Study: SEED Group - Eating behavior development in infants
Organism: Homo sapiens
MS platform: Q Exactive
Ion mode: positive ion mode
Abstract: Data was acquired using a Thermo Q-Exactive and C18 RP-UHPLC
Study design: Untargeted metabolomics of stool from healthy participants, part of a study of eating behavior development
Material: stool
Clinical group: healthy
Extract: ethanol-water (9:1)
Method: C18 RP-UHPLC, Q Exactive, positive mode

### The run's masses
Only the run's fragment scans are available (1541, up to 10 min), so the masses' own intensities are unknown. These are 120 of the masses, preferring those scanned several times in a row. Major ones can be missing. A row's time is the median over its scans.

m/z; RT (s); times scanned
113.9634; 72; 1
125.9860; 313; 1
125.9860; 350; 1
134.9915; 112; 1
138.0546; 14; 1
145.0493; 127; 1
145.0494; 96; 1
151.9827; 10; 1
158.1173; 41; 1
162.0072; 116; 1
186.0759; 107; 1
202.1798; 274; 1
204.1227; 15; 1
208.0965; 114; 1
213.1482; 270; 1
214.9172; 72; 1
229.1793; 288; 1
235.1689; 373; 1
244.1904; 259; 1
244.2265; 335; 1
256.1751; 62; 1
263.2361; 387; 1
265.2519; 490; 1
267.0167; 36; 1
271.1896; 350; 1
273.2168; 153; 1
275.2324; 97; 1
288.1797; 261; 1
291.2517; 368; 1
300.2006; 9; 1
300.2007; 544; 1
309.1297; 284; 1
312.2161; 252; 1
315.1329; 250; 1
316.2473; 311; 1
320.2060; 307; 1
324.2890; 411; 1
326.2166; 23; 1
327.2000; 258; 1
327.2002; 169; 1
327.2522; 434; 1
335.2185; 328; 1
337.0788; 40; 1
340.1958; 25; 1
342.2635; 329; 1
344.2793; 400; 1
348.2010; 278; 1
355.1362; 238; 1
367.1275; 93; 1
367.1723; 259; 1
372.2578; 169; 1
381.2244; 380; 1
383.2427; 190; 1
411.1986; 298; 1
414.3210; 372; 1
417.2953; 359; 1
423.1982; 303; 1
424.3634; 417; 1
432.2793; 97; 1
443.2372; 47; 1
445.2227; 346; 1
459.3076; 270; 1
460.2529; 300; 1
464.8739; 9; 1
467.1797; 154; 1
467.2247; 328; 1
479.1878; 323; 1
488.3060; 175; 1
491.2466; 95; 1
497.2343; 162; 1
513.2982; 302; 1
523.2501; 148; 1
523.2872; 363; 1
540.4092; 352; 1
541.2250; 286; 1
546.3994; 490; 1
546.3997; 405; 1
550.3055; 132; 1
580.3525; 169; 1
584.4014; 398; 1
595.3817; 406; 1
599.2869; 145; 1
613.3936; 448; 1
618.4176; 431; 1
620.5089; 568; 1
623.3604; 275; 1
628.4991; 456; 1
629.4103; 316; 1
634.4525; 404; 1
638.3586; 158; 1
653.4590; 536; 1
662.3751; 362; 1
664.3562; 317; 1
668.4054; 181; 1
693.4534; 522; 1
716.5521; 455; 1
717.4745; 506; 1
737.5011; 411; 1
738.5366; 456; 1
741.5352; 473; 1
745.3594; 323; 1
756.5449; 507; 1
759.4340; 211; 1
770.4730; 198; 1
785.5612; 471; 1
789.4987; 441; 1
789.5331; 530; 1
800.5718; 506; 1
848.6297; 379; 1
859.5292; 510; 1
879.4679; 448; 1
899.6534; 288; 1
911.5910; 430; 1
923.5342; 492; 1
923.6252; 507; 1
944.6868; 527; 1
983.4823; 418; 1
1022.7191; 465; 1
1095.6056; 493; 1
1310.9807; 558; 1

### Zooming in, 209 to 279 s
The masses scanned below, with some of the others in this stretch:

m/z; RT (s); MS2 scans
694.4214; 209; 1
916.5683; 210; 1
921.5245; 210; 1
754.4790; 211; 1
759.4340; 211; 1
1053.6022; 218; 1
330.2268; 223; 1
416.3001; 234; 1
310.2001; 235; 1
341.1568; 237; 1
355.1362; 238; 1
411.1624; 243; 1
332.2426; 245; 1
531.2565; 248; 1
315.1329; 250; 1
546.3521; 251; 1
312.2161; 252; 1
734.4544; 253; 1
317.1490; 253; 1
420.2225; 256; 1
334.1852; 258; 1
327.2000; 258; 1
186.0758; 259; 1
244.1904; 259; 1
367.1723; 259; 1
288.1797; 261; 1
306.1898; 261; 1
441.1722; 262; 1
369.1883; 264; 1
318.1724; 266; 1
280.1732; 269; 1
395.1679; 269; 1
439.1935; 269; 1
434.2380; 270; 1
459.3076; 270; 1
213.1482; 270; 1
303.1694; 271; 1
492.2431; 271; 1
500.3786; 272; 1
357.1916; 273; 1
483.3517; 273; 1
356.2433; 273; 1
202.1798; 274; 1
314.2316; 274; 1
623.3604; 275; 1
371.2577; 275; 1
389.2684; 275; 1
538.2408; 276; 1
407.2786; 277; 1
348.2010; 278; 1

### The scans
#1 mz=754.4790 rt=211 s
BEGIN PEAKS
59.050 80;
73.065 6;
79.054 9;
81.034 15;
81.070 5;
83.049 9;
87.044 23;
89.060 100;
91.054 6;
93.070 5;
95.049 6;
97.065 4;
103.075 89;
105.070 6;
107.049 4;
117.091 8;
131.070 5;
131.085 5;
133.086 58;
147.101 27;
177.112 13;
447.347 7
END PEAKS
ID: Small ions: 147.101 C7H15O3+, 131.085 C10H11+, 117.091 C6H13O2+, 105.070 C8H9+, 103.075 C5H11O2+, 95.049 C6H7O+, 91.054 C7H7+, 89.060 C4H9O2+, 87.044 C4H7O2+, 83.049 C5H7O+, 81.070 C6H9+, 81.034 C5H5O+, 79.054 C6H7+, 73.065 C4H9O+, 59.050 C3H7O+.

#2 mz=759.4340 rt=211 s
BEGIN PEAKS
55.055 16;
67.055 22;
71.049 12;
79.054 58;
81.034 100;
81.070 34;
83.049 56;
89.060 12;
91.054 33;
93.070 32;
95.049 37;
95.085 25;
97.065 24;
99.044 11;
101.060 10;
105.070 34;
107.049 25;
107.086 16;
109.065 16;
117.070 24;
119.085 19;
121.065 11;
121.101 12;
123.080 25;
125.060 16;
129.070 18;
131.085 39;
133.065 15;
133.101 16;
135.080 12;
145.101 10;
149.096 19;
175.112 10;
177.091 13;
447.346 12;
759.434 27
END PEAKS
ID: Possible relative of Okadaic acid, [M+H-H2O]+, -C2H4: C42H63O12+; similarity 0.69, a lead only. Ranked ion formulas (unconfirmed): C35H67O17+ 0.23. Small ions: 149.096 C10H13O+, 145.101 C11H13+, 131.085 C10H11+, 129.070 C10H9+, 125.060 C7H9O2+, 121.101 C9H13+, 121.065 C8H9O+, 119.085 C9H11+, 117.070 C9H9+, 109.065 C7H9O+, 107.086 C8H11+, 107.049 C7H7O+, 105.070 C8H9+, 101.060 C5H9O2+, 99.044 C5H7O2+, 97.065 C6H9O+, 95.085 C7H11+, 95.049 C6H7O+, 93.070 C7H9+, 91.054 C7H7+, 89.060 C4H9O2+, 83.049 C5H7O+, 81.070 C6H9+, 81.034 C5H5O+, 79.054 C6H7+, 71.049 C4H7O+, 67.055 C5H7+, 55.055 C4H7+.

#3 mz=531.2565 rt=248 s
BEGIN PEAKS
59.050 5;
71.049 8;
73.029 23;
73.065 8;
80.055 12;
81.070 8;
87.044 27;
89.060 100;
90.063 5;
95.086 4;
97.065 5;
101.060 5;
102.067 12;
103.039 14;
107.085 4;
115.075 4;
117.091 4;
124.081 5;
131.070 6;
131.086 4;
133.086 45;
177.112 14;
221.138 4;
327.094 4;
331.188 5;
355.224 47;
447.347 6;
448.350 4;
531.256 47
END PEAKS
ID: C27H40NaO9+; most likely C27H40O9 as [M+Na]+. No structure assigned. (p = 0.91).
Structure candidates for C27H40O9 [M+Na]+, most likely first: CC12CCC(O)CC1=CCC1C2CCC2(C)C(C(=O)COC3OC(C(=O)O)C(O)C(O)C3O)CCC12 (39%); CC(=O)C1(O)CCC2C3CCC4CC(OC5OC(C(=O)O)C(O)C(O)C5O)=CCC4(C)C3CCC21C (4%); other (57%)
Fragment ions: m/z 531.256 C27H40NaO9+ (precursor); m/z 355.224 C21H32NaO3+; m/z 331.188 C18H28NaO4+; m/z 221.138 C10H21O5+; m/z 177.112 C8H17O4+; m/z 131.086 C10H11+; m/z 131.070 C6H11O3+; m/z 117.091 C6H13O2+; m/z 115.075 C6H11O2+; m/z 107.085 C8H11+; m/z 103.039 C4H7O3+; m/z 101.060 C5H9O2+; m/z 97.065 C6H9O+; m/z 95.086 C7H11+; m/z 89.060 C4H9O2+; m/z 87.044 C4H7O2+; m/z 81.070 C6H9+; m/z 73.065 C4H9O+; m/z 73.029 C3H5O2+; m/z 71.049 C4H7O+; m/z 59.050 C3H7O+

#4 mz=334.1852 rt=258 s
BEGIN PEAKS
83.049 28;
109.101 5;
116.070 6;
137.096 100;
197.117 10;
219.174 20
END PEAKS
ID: C15H28NO7+; most likely C15H24O7 as [M+NH4]+. No structure assigned. (p = 0.98).
Structure candidates for C15H24O7 [M+NH4]+, most likely first: (3,4-diacetyloxy-6-propan-2-yloxan-2-yl)methyl acetate, CC(=O)OCC1OC(C(C)C)CC(OC(C)=O)C1OC(C)=O (12%); CC(=O)OC1OC(C(C)C)C(C)C(OC(C)=O)C1OC(C)=O (10%); CC(=O)OC1C(C)OC(C(C)C)C(OC(C)=O)C1OC(C)=O (7%); [(3R,4S,5S,6S)-4,5-diacetyloxy-6-butyloxan-3-yl] acetate, CCCCC1OCC(OC(C)=O)C(OC(C)=O)C1OC(C)=O (5%); other (66%)
Fragment ions: m/z 197.117 C11H17O3+; m/z 137.096 C9H13O+; m/z 109.101 C8H13+; m/z 83.049 C5H7O+

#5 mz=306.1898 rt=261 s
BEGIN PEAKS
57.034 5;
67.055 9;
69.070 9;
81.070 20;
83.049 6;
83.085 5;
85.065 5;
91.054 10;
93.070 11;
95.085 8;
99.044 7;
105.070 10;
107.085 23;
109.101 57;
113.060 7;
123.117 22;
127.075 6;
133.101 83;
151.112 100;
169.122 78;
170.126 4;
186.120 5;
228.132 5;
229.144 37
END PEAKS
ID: C14H28NO6+; most likely C14H24O6 as [M+NH4]+. No structure assigned. (p = 0.98).
Fragment ions: m/z 229.144 C12H21O4+ loss of C2H7NO2; m/z 169.122 C10H17O2+; m/z 151.112 C10H15O+; m/z 127.075 C7H11O2+; m/z 123.117 C9H15+; m/z 113.060 C6H9O2+; m/z 109.101 C8H13+; m/z 107.085 C8H11+; m/z 105.070 C8H9+; m/z 99.044 C5H7O2+; m/z 95.085 C7H11+; m/z 93.070 C7H9+; m/z 91.054 C7H7+; m/z 85.065 C5H9O+; m/z 83.085 C6H11+; m/z 83.049 C5H7O+; m/z 81.070 C6H9+; m/z 69.070 C5H9+; m/z 67.055 C5H7+; m/z 57.034 C3H5O+

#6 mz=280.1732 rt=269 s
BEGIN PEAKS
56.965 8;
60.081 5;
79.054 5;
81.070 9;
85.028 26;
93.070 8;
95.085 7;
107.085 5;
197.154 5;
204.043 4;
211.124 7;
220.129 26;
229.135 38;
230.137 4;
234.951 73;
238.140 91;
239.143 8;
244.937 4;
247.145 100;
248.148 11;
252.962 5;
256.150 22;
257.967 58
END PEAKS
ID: Small ions: 95.085 C7H11+, 93.070 C7H9+, 81.070 C6H9+.

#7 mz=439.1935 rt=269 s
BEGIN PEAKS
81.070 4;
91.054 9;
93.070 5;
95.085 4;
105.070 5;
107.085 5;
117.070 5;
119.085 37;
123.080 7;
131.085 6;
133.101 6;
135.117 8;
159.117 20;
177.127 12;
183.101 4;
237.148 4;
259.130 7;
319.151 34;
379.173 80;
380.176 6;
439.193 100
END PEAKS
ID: C20H32NaO9+; most likely C20H32O9 as [M+Na]+. No structure assigned. (p = 0.99). Class: Carboxylic acids and derivatives.
Fragment ions: m/z 439.193 C20H32NaO9+ (precursor); m/z 379.173 C18H28NaO7+ loss of C2H4O2; m/z 319.151 C16H24NaO5+; m/z 259.130 C14H20NaO3+; m/z 237.148 C14H21O3+; m/z 183.101 C10H15O3+; m/z 177.127 C12H17O+; m/z 159.117 C12H15+; m/z 135.117 C10H15+; m/z 131.085 C10H11+; m/z 123.080 C8H11O+; m/z 119.085 C9H11+; m/z 117.070 C9H9+; m/z 107.085 C8H11+; m/z 105.070 C8H9+; m/z 95.085 C7H11+; m/z 93.070 C7H9+; m/z 91.054 C7H7+; m/z 81.070 C6H9+

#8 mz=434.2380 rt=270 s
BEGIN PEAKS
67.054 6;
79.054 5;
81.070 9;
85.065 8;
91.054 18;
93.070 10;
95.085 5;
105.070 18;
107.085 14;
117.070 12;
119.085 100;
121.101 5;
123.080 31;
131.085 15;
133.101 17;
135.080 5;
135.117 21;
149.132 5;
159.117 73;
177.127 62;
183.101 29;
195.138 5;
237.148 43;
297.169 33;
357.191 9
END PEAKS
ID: Comes out with scan 7, and the two masses fit one molecule, C20H32O9, as [M+Na]+ there and [M+NH4]+ here. The ion is then C20H36NO9+.
Fragment ions: m/z 357.191 C18H29O7+ loss of C2H7NO2; m/z 297.169 C16H25O5+; m/z 237.148 C14H21O3+; m/z 195.138 C12H19O2+; m/z 183.101 C10H15O3+; m/z 177.127 C12H17O+; m/z 159.117 C12H15+; m/z 149.132 C11H17+; m/z 135.117 C10H15+; m/z 135.080 C9H11O+; m/z 131.085 C10H11+; m/z 123.080 C8H11O+; m/z 121.101 C9H13+; m/z 119.085 C9H11+; m/z 117.070 C9H9+; m/z 107.085 C8H11+; m/z 105.070 C8H9+; m/z 95.085 C7H11+; m/z 93.070 C7H9+; m/z 91.054 C7H7+; m/z 85.065 C5H9O+; m/z 81.070 C6H9+; m/z 79.054 C6H7+; m/z 67.054 C5H7+

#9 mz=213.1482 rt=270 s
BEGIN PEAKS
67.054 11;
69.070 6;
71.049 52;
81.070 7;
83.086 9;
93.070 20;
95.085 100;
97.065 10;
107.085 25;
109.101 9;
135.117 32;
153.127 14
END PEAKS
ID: Composition C12H21O3+; not identified further. (p = 1.00).
Fragment ions: m/z 153.127 C10H17O+ loss of C2H4O2; m/z 135.117 C10H15+ loss of C2H6O3; m/z 109.101 C8H13+; m/z 107.085 C8H11+; m/z 97.065 C6H9O+; m/z 95.085 C7H11+; m/z 93.070 C7H9+; m/z 83.086 C6H11+; m/z 81.070 C6H9+; m/z 71.049 C4H7O+; m/z 69.070 C5H9+; m/z 67.054 C5H7+

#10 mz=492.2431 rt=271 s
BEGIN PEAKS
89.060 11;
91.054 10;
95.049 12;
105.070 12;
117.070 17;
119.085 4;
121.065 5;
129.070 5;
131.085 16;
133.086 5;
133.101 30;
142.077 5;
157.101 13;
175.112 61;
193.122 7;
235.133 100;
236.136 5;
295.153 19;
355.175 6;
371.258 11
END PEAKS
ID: C22H38NO11+; most likely C22H34O11 as [M+NH4]+. No structure assigned. (p = 0.99).
Fragment ions: m/z 355.175 C18H27O7+; m/z 295.153 C16H23O5+; m/z 235.133 C14H19O3+; m/z 193.122 C12H17O2+; m/z 175.112 C12H15O+; m/z 157.101 C12H13+; m/z 131.085 C10H11+; m/z 129.070 C10H9+; m/z 121.065 C8H9O+; m/z 119.085 C9H11+; m/z 117.070 C9H9+; m/z 105.070 C8H9+; m/z 95.049 C6H7O+; m/z 91.054 C7H7+; m/z 89.060 C4H9O2+

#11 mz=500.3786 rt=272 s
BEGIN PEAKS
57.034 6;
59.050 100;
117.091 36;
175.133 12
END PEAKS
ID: [M+NH4]+ of C24H50O9, probably PPG (8), CC(O)COC(C)COC(C)COC(C)COC(C)COC(C)COC(C)COC(C)CO. (p = 0.72). Class: Organooxygen compounds.
Structure candidates for C24H50O9 [M+NH4]+, most likely first: PPG (8), CC(O)COC(C)COC(C)COC(C)COC(C)COC(C)COC(C)COC(C)CO (72%); CC(O)COC(C)COC(C)COC(C)COCC(C)OCC(C)OCC(C)OCC(C)O (6%); other (22%)
Fragment ions: m/z 175.133 C9H19O3+; m/z 117.091 C6H13O2+; m/z 59.050 C3H7O+; m/z 57.034 C3H5O+

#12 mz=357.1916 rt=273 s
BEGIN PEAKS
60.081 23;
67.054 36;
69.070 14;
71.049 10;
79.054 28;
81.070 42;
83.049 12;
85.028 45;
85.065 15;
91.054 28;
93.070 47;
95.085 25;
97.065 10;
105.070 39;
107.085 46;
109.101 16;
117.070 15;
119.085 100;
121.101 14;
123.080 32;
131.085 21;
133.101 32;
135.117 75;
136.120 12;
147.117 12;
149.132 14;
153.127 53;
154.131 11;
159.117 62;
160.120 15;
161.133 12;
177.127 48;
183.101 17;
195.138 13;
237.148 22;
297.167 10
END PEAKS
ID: C18H29O7+; most likely C18H28O7 as [M+H]+. No structure assigned. (p = 0.93).
Fragment ions: m/z 237.148 C14H21O3+; m/z 195.138 C12H19O2+; m/z 183.101 C10H15O3+; m/z 177.127 C12H17O+; m/z 161.133 C12H17+; m/z 159.117 C12H15+; m/z 153.127 C10H17O+; m/z 149.132 C11H17+; m/z 147.117 C11H15+; m/z 135.117 C10H15+; m/z 131.085 C10H11+; m/z 123.080 C8H11O+; m/z 121.101 C9H13+; m/z 119.085 C9H11+; m/z 117.070 C9H9+; m/z 109.101 C8H13+; m/z 107.085 C8H11+; m/z 105.070 C8H9+; m/z 97.065 C6H9O+; m/z 95.085 C7H11+; m/z 93.070 C7H9+; m/z 91.054 C7H7+; m/z 85.065 C5H9O+; m/z 85.028 C4H5O2+; m/z 83.049 C5H7O+; m/z 81.070 C6H9+; m/z 79.054 C6H7+; m/z 71.049 C4H7O+; m/z 69.070 C5H9+; m/z 67.054 C5H7+

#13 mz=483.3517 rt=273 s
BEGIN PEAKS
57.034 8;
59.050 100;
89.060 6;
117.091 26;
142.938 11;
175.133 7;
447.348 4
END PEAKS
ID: Comes out with scan 11, and together they fit one molecule, C24H50O9, as [M+NH4]+ there and [M+H]+ here. [M+H]+ of C24H50O9. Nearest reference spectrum PPG (8), CC(O)COC(C)COC(C)COC(C)COC(C)COC(C)COC(C)COC(C)CO; the fit is partial, so an isomer is as likely. (Organic oxygen compounds > Organooxygen compounds).
Fragment ions: m/z 175.133 C9H19O3+; m/z 117.091 C6H13O2+; m/z 59.050 C3H7O+; m/z 57.034 C3H5O+

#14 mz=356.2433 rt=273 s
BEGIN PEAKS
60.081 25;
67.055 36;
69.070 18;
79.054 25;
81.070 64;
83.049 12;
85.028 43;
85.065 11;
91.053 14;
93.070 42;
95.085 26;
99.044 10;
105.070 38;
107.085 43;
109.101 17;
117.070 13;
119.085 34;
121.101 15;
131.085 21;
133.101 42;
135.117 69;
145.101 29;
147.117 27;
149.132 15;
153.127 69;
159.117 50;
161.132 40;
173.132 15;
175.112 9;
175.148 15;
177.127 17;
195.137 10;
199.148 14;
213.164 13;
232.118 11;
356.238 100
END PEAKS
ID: Fragments are those of a acylcarnitine. Mass fits CAR 12:2;O, C19H33NO5, as [M+H]+.
Fragment ions: m/z 232.118 C10H18NO5+; m/z 213.164 C16H21+; m/z 195.137 C12H19O2+; m/z 177.127 C12H17O+; m/z 175.148 C13H19+; m/z 175.112 C12H15O+; m/z 173.132 C13H17+; m/z 161.132 C12H17+; m/z 159.117 C12H15+; m/z 153.127 C10H17O+; m/z 149.132 C11H17+; m/z 147.117 C11H15+; m/z 145.101 C11H13+; m/z 135.117 C10H15+; m/z 131.085 C10H11+; m/z 121.101 C9H13+; m/z 119.085 C9H11+; m/z 117.070 C9H9+; m/z 109.101 C8H13+; m/z 107.085 C8H11+; m/z 105.070 C8H9+; m/z 99.044 C5H7O2+; m/z 95.085 C7H11+; m/z 93.070 C7H9+; m/z 91.053 C7H7+; m/z 85.065 C5H9O+; m/z 85.028 C4H5O2+; m/z 83.049 C5H7O+; m/z 81.070 C6H9+; m/z 79.054 C6H7+; m/z 69.070 C5H9+; m/z 67.055 C5H7+; m/z 60.081 C3H10N+

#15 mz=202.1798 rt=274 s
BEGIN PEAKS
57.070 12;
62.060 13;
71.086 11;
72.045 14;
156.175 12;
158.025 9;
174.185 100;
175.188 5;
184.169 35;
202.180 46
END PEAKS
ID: C11H24NO2+; most likely C11H23NO2 as [M+H]+. No structure assigned. (p = 0.99). Class: Carboxylic acids and derivatives.
Structure candidates for C11H23NO2 [M+H]+, most likely first: CCCCCCCCN(C=O)CCO (in silico) (19%); other (81%)
Fragment ions: m/z 202.180 C11H24NO2+ (precursor); m/z 184.169 C11H22NO+ loss of H2O; m/z 174.185 C10H24NO+ loss of CO; m/z 156.175 C10H22N+ loss of CH2O2; m/z 72.045 C3H6NO+; m/z 71.086 C5H11+; m/z 62.060 C2H8NO+; m/z 57.070 C4H9+

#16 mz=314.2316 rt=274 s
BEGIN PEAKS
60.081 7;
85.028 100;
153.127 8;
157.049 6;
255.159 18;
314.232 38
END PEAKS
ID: acylcarnitine; CAR 10:1; C17H31NO4; [M+H]+.
Fragment ions: m/z 314.232 C17H32NO4+ (precursor); m/z 255.159 C14H23O4+ loss of C3H9N; m/z 157.049 C7H9O4+; m/z 153.127 C10H17O+; m/z 85.028 C4H5O2+; m/z 60.081 C3H10N+

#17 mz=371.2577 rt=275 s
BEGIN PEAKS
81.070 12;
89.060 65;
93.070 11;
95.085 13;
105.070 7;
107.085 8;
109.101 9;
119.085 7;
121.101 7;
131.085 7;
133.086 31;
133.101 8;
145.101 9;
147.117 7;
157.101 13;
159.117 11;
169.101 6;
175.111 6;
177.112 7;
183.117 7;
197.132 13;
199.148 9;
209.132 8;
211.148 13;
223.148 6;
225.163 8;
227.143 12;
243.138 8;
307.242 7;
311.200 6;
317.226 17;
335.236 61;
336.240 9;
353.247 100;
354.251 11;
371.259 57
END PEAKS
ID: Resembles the [M+H-H2O]+ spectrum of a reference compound (CC(CCC(=O)O)C1CCC2C3CC(=O)C4CC(O)CCC4(C)C3CCC12C, m/z 373.2737); the precursor differs by -H2. Ion formula C24H35O3+. The formula is firmer than the structure.
Fragment ions: m/z 371.259 C24H35O3+ (precursor); m/z 353.247 C24H33O2+ loss of H2O; m/z 335.236 C24H31O+ loss of 2 H2O; m/z 317.226 C24H29+ loss of 3 H2O; m/z 227.143 C16H19O+; m/z 225.163 C17H21+; m/z 223.148 C17H19+; m/z 211.148 C16H19+; m/z 209.132 C16H17+; m/z 199.148 C15H19+; m/z 197.132 C15H17+; m/z 183.117 C14H15+; m/z 175.111 C12H15O+; m/z 169.101 C13H13+; m/z 159.117 C12H15+; m/z 157.101 C12H13+; m/z 147.117 C11H15+; m/z 145.101 C11H13+; m/z 131.085 C10H11+; m/z 121.101 C9H13+; m/z 119.085 C9H11+; m/z 109.101 C8H13+; m/z 107.085 C8H11+; m/z 105.070 C8H9+; m/z 95.085 C7H11+; m/z 93.070 C7H9+

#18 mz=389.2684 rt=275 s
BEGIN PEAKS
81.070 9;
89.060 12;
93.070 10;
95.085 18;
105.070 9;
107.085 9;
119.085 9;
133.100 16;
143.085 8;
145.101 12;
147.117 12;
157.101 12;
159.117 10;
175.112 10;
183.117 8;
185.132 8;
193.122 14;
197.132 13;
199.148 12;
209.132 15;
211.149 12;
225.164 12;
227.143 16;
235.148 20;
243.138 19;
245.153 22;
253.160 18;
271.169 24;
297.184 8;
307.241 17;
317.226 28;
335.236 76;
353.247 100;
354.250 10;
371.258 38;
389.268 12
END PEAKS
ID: Composition C24H37O4+; not identified further. (p = 1.00). Class: Steroids and steroid derivatives.
Fragment ions: m/z 389.268 C24H37O4+ (precursor); m/z 371.258 C24H35O3+ loss of H2O; m/z 353.247 C24H33O2+ loss of 2 H2O; m/z 335.236 C24H31O+ loss of 3 H2O; m/z 317.226 C24H29+; m/z 307.241 C23H31+; m/z 271.169 C18H23O2+; m/z 245.153 C16H21O2+; m/z 243.138 C16H19O2+; m/z 227.143 C16H19O+; m/z 225.164 C17H21+; m/z 211.149 C16H19+; m/z 209.132 C16H17+; m/z 199.148 C15H19+; m/z 197.132 C15H17+; m/z 193.122 C12H17O2+; m/z 185.132 C14H17+; m/z 183.117 C14H15+; m/z 175.112 C12H15O+; m/z 159.117 C12H15+; m/z 157.101 C12H13+; m/z 147.117 C11H15+; m/z 145.101 C11H13+; m/z 143.085 C11H11+; m/z 119.085 C9H11+; m/z 107.085 C8H11+; m/z 105.070 C8H9+; m/z 95.085 C7H11+; m/z 93.070 C7H9+; m/z 81.070 C6H9+

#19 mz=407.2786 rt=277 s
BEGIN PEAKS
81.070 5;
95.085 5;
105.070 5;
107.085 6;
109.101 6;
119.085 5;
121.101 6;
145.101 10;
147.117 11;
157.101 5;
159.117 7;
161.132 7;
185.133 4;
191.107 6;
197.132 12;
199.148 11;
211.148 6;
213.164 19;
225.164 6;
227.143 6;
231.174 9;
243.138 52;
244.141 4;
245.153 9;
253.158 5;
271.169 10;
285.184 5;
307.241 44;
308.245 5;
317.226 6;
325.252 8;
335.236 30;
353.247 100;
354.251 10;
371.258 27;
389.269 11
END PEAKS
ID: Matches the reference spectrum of 3-alpha-7-beta-12-keto. Formula C24H38O5, ion [M+H]+, structure CC(CCC(=O)O)C1CCC2C3C(O)CC4CC(O)CCC4(C)C3CC(=O)C12C. Class: Lipids and lipid-like molecules / Steroids and steroid derivatives.
Fragment ions: m/z 389.269 C24H37O4+ loss of H2O; m/z 371.258 C24H35O3+ loss of 2 H2O; m/z 353.247 C24H33O2+ loss of 3 H2O; m/z 335.236 C24H31O+; m/z 325.252 C23H33O+; m/z 317.226 C24H29+; m/z 307.241 C23H31+; m/z 245.153 C16H21O2+; m/z 231.174 C16H23O+; m/z 213.164 C16H21+; m/z 211.148 C16H19+; m/z 199.148 C15H19+; m/z 197.132 C15H17+; m/z 191.107 C12H15O2+; m/z 185.133 C14H17+; m/z 161.132 C12H17+; m/z 159.117 C12H15+; m/z 157.101 C12H13+; m/z 147.117 C11H15+; m/z 145.101 C11H13+; m/z 121.101 C9H13+; m/z 119.085 C9H11+; m/z 109.101 C8H13+; m/z 107.085 C8H11+; m/z 105.070 C8H9+; m/z 95.085 C7H11+; m/z 81.070 C6H9+

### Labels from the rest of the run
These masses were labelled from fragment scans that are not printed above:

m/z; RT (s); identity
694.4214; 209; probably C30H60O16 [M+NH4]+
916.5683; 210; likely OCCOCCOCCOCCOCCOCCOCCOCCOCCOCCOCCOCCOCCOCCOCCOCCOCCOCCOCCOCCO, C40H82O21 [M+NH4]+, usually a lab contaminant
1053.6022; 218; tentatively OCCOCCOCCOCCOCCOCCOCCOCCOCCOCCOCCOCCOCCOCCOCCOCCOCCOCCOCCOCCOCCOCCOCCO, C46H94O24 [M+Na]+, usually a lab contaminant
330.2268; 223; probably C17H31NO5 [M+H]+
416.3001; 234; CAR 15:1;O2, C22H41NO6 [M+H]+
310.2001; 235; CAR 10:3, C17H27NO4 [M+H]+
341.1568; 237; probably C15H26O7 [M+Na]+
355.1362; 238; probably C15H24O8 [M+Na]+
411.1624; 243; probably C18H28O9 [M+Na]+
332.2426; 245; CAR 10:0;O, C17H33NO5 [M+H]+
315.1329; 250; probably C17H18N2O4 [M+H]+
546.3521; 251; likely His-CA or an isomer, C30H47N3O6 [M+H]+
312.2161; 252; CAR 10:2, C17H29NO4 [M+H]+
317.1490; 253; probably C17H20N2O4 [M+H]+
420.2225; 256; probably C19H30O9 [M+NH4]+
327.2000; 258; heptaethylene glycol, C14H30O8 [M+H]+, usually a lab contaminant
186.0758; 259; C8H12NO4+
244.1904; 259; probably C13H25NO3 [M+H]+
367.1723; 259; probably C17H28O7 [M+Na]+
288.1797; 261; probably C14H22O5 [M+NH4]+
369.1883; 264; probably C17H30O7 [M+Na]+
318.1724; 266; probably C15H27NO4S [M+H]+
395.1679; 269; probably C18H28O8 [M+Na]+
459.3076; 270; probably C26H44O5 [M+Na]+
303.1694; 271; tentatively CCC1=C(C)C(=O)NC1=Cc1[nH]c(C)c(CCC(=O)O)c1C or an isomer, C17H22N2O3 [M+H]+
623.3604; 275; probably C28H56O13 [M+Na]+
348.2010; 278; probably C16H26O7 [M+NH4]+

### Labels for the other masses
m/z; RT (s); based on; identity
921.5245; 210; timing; probably [M+Na]+ of the molecule that gives 916.5683 (C40H82O21), usually a lab contaminant
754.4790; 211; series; likely an ethoxylated polymer, in a series 44.026 Da apart in neutral mass
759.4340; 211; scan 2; unlabelled
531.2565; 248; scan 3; probably C27H40O9 [M+Na]+
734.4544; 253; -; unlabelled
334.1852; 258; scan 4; probably C15H24O7 [M+NH4]+
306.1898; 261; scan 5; probably C14H24O6 [M+NH4]+
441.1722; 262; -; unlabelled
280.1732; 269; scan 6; unlabelled
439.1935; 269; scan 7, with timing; probably [M+Na]+ of the molecule that gives 434.2380 (C20H32O9)
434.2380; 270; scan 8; probably C20H32O9 [M+NH4]+
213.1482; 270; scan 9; C12H21O3+
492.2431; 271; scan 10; probably C22H34O11 [M+NH4]+
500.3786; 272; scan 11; likely PPG (8), C24H50O9 [M+NH4]+, usually a lab contaminant
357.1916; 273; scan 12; probably C18H28O7 [M+H]+
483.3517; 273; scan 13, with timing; probably [M+H]+ of the molecule that gives 500.3786 (likely PPG (8)), usually a lab contaminant
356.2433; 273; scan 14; CAR 12:2;O, C19H33NO5 [M+H]+
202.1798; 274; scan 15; probably C11H23NO2 [M+H]+
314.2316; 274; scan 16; CAR 10:1, C17H31NO4 [M+H]+
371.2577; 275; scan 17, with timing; probably [M+H-2H2O]+ of the molecule that gives 407.2786 (putatively 3-alpha-7-beta-12-keto)
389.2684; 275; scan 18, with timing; probably [M+H-H2O]+ of the molecule that gives 407.2786 (putatively 3-alpha-7-beta-12-keto)
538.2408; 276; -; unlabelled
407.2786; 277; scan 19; putatively 3-alpha-7-beta-12-keto, C24H38O5 [M+H]+

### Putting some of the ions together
- At 210 s, 2 masses probably come from one molecule, likely OCCOCCOCCOCCOCCOCCOCCOCCOCCOCCOCCOCCOCCOCCOCCOCCOCCOCCOCCOCCO (C40H82O21), usually a lab contaminant: 916.5683 [M+NH4]+ and 921.5245 [M+Na]+.
- At 270 s, 2 masses probably come from one molecule, C20H32O9: 434.2380 [M+NH4]+ and 439.1935 [M+Na]+.
- At 272 s, 2 masses probably come from one molecule, likely PPG (8) (C24H50O9), usually a lab contaminant: 500.3786 [M+NH4]+ and 483.3517 [M+H]+.
- At 277 s, 3 masses probably come from one molecule, putatively 3-alpha-7-beta-12-keto (C24H38O5): 407.2786 [M+H]+, 389.2684 [M+H-H2O]+ and 371.2577 [M+H-2H2O]+.